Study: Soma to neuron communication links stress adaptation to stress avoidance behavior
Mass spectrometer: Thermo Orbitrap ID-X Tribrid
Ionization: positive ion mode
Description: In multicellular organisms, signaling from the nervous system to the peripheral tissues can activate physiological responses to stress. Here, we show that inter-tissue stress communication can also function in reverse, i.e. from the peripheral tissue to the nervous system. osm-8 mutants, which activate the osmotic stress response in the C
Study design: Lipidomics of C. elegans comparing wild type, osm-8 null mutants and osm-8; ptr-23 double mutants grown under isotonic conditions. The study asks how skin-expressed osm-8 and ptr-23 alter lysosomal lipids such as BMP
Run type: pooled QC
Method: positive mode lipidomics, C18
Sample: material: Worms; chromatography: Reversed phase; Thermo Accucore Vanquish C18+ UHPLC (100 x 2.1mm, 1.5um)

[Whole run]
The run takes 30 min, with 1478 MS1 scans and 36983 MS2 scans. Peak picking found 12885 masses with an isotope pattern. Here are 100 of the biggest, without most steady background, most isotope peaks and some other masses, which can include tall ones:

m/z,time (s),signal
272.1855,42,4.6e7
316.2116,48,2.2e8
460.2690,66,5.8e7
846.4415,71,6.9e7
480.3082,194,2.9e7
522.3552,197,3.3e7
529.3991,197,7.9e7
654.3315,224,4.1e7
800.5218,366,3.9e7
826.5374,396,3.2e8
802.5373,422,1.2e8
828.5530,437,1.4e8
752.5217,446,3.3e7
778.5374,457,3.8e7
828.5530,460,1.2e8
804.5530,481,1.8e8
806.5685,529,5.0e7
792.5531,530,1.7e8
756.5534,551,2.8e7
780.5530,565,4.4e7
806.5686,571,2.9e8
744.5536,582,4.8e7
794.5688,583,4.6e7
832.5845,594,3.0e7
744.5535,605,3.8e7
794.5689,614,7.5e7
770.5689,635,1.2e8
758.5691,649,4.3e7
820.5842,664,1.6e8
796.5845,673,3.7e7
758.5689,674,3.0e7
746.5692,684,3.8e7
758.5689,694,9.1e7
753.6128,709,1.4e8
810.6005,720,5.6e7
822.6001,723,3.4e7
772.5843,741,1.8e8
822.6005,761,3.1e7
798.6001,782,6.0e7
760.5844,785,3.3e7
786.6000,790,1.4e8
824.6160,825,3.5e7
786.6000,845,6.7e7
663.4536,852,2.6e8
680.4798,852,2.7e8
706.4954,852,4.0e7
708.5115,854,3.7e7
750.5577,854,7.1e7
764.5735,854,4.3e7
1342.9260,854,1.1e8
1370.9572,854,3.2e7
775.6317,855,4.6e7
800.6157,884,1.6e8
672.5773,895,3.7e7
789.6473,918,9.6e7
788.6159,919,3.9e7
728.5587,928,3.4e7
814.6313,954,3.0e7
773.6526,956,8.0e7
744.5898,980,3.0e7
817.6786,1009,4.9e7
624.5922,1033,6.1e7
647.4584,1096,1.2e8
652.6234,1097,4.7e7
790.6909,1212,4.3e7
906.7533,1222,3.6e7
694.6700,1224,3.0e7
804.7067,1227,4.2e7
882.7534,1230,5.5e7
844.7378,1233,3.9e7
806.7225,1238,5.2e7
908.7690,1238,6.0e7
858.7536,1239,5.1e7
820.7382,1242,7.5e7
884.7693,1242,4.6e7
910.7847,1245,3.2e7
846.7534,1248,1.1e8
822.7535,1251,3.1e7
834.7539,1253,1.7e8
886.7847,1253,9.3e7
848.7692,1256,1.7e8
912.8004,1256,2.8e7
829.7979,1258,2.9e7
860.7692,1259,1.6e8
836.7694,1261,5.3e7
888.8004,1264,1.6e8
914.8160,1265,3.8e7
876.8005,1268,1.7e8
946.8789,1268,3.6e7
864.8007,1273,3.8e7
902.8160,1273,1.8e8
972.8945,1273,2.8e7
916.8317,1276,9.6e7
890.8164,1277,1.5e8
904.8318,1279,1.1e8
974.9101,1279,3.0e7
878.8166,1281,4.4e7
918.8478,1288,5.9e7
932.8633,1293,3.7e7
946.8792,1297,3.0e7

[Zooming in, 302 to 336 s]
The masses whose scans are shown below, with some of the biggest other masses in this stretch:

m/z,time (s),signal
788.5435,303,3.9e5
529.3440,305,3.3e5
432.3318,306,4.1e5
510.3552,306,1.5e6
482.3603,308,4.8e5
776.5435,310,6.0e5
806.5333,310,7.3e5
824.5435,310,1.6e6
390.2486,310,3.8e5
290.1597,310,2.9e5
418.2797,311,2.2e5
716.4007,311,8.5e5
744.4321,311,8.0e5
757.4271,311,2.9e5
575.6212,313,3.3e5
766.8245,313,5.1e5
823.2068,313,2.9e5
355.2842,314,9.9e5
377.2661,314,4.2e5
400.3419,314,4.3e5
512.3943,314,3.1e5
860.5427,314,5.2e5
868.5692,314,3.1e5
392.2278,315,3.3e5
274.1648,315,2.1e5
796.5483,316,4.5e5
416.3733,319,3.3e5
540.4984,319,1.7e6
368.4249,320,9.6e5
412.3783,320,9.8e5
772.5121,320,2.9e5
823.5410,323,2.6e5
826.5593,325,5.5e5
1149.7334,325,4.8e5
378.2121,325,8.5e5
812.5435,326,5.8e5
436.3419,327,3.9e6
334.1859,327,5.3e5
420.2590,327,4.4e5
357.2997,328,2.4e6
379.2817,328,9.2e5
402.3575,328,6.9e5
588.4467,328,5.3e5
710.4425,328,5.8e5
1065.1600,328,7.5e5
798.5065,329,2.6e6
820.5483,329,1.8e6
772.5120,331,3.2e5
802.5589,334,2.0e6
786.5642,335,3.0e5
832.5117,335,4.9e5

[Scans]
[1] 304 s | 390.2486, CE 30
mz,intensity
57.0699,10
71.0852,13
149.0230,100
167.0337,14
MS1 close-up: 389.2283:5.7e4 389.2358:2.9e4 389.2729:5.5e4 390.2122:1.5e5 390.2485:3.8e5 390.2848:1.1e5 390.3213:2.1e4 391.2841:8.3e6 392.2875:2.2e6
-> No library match. Formula: undetermined. Low-mass fragments fit 71.0852 C5H11+, 57.0699 C4H9+.

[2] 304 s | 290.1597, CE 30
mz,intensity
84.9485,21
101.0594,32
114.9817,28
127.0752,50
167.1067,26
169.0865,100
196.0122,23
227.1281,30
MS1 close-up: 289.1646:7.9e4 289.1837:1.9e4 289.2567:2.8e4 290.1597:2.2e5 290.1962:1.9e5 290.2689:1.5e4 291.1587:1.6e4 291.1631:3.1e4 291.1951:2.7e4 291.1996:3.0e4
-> Composition C13H24NO6+; not identified further. This scan alone may not settle the call. (p = 0.92).
Annotated peaks:
101.0594 = C5H9O2+
127.0752 = C7H11O2+
167.1067 = C10H15O2+
169.0865 = C9H13O3+
227.1281 = C12H19O4+ loss of CH5NO2
Candidates for C13H23NO6 [M+H]+, with the chance of each:
15% diethyl 2-[(2S)-4-methyl-1-nitropentan-2-yl]propanedioate, CCOC(=O)C(C(=O)OCC)C(CC(C)C)C[N+](=O)[O-]
85% none of these

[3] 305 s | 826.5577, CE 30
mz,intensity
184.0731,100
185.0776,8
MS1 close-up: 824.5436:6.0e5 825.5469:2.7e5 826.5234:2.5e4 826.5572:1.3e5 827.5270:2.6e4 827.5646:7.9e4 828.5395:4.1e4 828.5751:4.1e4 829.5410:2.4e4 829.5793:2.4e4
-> Ion formula probably C45H81NO10P+. (p = 0.73).
Annotated peaks:
184.0731 = C5H15NO4P+
Candidates for C45H80NO10P [M+H]+, with the chance of each:
13% CCCCCCCCCCCCCCCCC(=O)OCC(COP(=O)([O-])OCC[N+](C)(C)C)OC(=O)CCCC=CCC1C=CC(=O)C1C=CC(O)CCCCC
7% CCCCCCCCCCCCCCCCC(=O)OC(COC(=O)CCCC=CCC1C=CC(=O)C1C=CC(O)CCCCC)COP(=O)([O-])OCC[N+](C)(C)C
80% none of these

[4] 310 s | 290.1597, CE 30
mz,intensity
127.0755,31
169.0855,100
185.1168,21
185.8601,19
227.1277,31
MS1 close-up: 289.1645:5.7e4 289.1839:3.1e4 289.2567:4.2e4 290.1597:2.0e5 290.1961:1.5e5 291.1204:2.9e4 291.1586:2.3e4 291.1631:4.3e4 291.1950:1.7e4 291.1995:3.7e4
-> C13H24NO6+; most likely C13H20O6 as [M+NH4]+. No structure assigned. (p = 0.93).
Annotated peaks:
127.0755 = C7H11O2+
169.0855 = C9H13O3+
185.1168 = C10H17O3+
227.1277 = C12H19O4+ loss of CH5NO2

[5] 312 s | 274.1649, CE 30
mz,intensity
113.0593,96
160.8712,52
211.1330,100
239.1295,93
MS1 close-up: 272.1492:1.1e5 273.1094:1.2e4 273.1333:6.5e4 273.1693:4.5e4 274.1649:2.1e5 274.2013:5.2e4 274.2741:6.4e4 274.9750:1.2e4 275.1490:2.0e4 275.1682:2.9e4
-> Composition C13H24NO5+; not identified further. (p = 0.95).
Annotated peaks:
113.0593 = C6H9O2+
211.1330 = C12H19O3+ loss of CH5NO2

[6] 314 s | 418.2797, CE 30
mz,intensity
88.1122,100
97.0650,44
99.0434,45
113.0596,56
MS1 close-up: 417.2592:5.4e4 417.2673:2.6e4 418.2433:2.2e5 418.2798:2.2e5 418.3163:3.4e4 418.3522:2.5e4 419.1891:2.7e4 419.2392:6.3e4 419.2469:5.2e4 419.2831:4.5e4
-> Composition C21H40NO7+; not identified further. (p = 0.93).
Annotated peaks:
88.1122 = C5H14N+
97.0650 = C6H9O+
99.0434 = C5H7O2+
113.0596 = C6H9O2+

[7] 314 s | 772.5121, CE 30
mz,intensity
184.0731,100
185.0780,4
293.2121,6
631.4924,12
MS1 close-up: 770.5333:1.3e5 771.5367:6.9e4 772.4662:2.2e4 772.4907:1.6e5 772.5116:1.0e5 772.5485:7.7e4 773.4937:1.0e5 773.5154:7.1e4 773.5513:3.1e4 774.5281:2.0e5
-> Composition C41H75NO10P+; not identified further. (p = 0.99).
Annotated peaks:
184.0731 = C5H15NO4P+
631.4924 = C39H67O6+

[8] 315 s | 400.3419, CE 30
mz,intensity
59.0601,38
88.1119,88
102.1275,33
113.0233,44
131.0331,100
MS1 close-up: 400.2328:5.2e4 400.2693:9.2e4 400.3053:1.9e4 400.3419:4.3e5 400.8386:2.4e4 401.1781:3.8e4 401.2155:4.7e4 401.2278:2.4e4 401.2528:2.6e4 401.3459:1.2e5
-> Composition C23H46NO4+; not identified further. (p = 0.96).
Annotated peaks:
88.1119 = C5H14N+
102.1275 = C6H16N+
113.0233 = C5H5O3+
131.0331 = C5H7O4+

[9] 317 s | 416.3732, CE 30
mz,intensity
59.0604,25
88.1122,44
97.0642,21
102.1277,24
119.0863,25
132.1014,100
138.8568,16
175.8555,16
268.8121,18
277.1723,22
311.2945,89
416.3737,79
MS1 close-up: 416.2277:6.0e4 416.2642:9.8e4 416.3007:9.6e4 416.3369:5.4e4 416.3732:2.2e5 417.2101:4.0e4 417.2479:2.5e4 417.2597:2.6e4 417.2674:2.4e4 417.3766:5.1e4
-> Composition C24H50NO4+; not identified further. (p = 0.92).
Annotated peaks:
88.1122 = C5H14N+
97.0642 = C6H9O+
102.1277 = C6H16N+
132.1014 = C6H14NO2+
311.2945 = C20H39O2+
416.3737 = C24H50NO4+ (precursor)

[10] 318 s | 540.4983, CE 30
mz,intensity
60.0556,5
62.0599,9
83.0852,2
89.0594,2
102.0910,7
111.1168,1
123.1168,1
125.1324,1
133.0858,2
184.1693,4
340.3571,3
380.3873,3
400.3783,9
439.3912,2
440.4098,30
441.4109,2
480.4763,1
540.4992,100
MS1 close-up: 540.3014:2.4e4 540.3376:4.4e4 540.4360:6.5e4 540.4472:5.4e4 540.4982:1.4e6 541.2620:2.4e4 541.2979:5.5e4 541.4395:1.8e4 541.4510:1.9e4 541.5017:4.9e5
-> Ion formula probably C33H66NO4+. (p = 0.77).
Annotated peaks:
62.0599 = C2H8NO+
83.0852 = C6H11+
102.0910 = C5H12NO+
184.1693 = C11H22NO+
340.3571 = C22H46NO+
380.3873 = C25H50NO+
400.3783 = C24H50NO3+
440.4098 = C27H54NO3+
540.4992 = C33H66NO4+ (precursor)

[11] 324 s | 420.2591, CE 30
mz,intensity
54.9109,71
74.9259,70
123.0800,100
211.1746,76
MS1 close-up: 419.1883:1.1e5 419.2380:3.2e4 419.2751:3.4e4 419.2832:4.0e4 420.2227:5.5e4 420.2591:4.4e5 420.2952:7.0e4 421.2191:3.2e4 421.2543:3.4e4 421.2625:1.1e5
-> Ion formula probably C20H38NO8+. This scan alone may not settle the call. Some main peaks are unassigned, so the spectrum may be mixed.

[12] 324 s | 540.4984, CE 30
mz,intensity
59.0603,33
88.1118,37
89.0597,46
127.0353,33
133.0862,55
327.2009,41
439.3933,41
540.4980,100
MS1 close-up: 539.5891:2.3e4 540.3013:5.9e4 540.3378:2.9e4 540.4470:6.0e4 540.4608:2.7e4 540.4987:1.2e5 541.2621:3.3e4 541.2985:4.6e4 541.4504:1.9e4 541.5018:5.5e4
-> Ion formula probably C33H66NO4+. The spectrum may be mixed.

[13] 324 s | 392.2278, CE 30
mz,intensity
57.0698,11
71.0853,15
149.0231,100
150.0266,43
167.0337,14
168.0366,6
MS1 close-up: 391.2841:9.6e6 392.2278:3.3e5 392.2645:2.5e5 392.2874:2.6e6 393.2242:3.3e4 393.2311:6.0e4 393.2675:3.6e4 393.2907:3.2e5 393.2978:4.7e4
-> Ion formula probably C18H34NO8+. This ion alone may not settle the call. (p = 0.83) The spectrum may be mixed.
Annotated peaks:
57.0698 = C4H9+
71.0853 = C5H11+
149.0231 = C8H5O3+
167.0337 = C8H7O4+

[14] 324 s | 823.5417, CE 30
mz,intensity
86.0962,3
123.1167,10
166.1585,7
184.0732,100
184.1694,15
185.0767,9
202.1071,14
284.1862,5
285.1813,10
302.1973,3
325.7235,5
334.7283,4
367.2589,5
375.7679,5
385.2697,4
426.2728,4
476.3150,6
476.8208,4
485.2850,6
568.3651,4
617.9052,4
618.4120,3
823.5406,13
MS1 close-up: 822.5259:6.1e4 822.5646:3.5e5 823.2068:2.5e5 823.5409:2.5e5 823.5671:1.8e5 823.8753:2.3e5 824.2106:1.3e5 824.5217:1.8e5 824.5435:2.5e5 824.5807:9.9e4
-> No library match. Formula: undetermined. Low-mass fragments fit 166.1585 C11H20N+, 123.1167 C9H15+. The spectrum may be mixed.

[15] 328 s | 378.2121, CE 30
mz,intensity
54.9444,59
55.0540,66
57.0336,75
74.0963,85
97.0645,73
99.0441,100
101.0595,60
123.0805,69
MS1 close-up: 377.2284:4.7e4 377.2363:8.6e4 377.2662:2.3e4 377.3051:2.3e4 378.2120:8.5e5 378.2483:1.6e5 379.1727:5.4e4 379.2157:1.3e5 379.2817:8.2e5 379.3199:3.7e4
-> Composition C17H32NO8+; not identified further. (p = 0.98).
Annotated peaks:
55.0540 = C4H7+
57.0336 = C3H5O+
97.0645 = C6H9O+
99.0441 = C5H7O2+
101.0595 = C5H9O2+
123.0805 = C8H11O+

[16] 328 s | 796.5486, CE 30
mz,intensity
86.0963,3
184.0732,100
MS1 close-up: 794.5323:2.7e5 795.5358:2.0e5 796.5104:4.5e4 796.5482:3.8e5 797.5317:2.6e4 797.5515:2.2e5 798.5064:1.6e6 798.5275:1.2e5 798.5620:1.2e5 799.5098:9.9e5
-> C44H79NO9P+; most likely C44H78NO9P as [M+H]+. No structure assigned. (p = 0.96).
Annotated peaks:
184.0732 = C5H15NO4P+

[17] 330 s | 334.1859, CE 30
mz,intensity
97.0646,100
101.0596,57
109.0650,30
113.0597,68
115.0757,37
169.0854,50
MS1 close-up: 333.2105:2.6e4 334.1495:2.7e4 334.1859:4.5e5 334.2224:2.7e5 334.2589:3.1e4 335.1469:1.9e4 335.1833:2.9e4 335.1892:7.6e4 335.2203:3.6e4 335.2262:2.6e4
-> Composition C15H28NO7+; not identified further. (p = 0.97).
Annotated peaks:
97.0646 = C6H9O+
101.0596 = C5H9O2+
109.0650 = C7H9O+
113.0597 = C6H9O2+
115.0757 = C6H11O2+
169.0854 = C9H13O3+

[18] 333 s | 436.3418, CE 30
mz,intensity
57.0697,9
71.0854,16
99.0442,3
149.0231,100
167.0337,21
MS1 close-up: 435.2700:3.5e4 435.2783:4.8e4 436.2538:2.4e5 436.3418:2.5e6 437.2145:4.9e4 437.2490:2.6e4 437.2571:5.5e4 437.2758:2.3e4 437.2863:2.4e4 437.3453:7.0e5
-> C26H46NO4+; most likely C26H42O4 as [M+NH4]+. No structure assigned. (p = 0.97).
Annotated peaks:
57.0697 = C4H9+
71.0854 = C5H11+
149.0231 = C8H5O3+
167.0337 = C8H7O4+

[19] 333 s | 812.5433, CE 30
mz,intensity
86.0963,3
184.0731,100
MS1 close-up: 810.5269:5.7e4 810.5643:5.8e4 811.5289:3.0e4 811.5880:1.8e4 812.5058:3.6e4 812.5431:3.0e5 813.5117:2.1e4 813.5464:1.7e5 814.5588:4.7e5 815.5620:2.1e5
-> Composition C44H79NO10P+; not identified further. (p = 0.97).
Annotated peaks:
184.0731 = C5H15NO4P+

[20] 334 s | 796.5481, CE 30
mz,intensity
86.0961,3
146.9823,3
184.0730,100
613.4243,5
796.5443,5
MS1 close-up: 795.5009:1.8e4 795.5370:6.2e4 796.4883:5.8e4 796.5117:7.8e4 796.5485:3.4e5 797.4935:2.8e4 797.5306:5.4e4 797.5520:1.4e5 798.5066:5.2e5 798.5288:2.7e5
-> C44H79NO9P+; most likely C44H78NO9P as [M+H]+. No structure assigned. (p = 0.96). Class: Glycerophospholipids.
Annotated peaks:
184.0730 = C5H15NO4P+
796.5443 = C44H79NO9P+ (precursor)

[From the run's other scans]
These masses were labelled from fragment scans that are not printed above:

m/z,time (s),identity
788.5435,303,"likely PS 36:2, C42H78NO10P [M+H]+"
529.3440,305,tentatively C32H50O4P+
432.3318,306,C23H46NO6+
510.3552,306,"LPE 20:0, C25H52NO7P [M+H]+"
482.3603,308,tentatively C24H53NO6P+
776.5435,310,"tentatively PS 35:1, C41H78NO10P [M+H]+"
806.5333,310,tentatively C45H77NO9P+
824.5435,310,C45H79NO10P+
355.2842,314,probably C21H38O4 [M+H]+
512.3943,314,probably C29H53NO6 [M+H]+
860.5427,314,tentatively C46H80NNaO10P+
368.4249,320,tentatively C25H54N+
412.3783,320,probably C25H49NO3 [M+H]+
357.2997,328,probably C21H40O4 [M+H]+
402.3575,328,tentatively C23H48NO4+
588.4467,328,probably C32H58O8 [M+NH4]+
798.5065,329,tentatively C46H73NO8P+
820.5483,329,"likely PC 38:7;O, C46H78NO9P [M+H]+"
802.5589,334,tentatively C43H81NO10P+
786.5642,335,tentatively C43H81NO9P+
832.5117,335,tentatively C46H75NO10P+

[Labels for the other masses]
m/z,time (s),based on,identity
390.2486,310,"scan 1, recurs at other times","not assigned (perhaps background, or a peak's tail)"
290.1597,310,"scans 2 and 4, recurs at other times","probably C13H20O6 [M+NH4]+ (perhaps background, or a peak's tail)"
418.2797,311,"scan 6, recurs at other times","C21H40NO7+ (perhaps background, or a peak's tail)"
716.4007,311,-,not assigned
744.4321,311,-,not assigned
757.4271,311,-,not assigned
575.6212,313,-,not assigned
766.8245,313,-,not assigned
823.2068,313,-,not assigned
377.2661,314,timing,probably [M+Na]+ of the molecule that gives 355.2842 (C21H38O4)
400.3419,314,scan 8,C23H46NO4+
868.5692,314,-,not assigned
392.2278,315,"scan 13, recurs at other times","tentatively C18H34NO8+ (the spectrum may be mixed) (perhaps background, or a peak's tail)"
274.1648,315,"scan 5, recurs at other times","C13H24NO5+ (perhaps background, or a peak's tail)"
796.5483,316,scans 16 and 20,probably C44H78NO9P [M+H]+
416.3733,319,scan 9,C24H50NO4+
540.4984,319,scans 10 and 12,tentatively C33H66NO4+
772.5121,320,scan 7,C41H75NO10P+
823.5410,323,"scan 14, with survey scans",probably an isotope peak of 823.2069
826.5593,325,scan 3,tentatively C45H81NO10P+
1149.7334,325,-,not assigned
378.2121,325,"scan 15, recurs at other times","C17H32NO8+ (perhaps background, or a peak's tail)"
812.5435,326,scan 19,C44H79NO10P+
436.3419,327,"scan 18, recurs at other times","probably C26H42O4 [M+NH4]+ (perhaps background, or a peak's tail)"
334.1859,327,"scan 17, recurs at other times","C15H28NO7+ (perhaps background, or a peak's tail)"
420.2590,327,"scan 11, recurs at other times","tentatively C20H38NO8+ (the spectrum may be mixed) (perhaps background, or a peak's tail)"
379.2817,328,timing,probably [M+Na]+ of the molecule that gives 357.2997 (C21H40O4)
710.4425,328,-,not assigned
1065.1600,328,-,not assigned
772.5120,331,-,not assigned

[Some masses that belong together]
- At 314 s, 2 masses probably come from one molecule, C21H38O4: 355.2842 [M+H]+ and 377.2661 [M+Na]+.
- At 328 s, 2 masses probably come from one molecule, C21H40O4: 357.2997 [M+H]+ and 379.2817 [M+Na]+.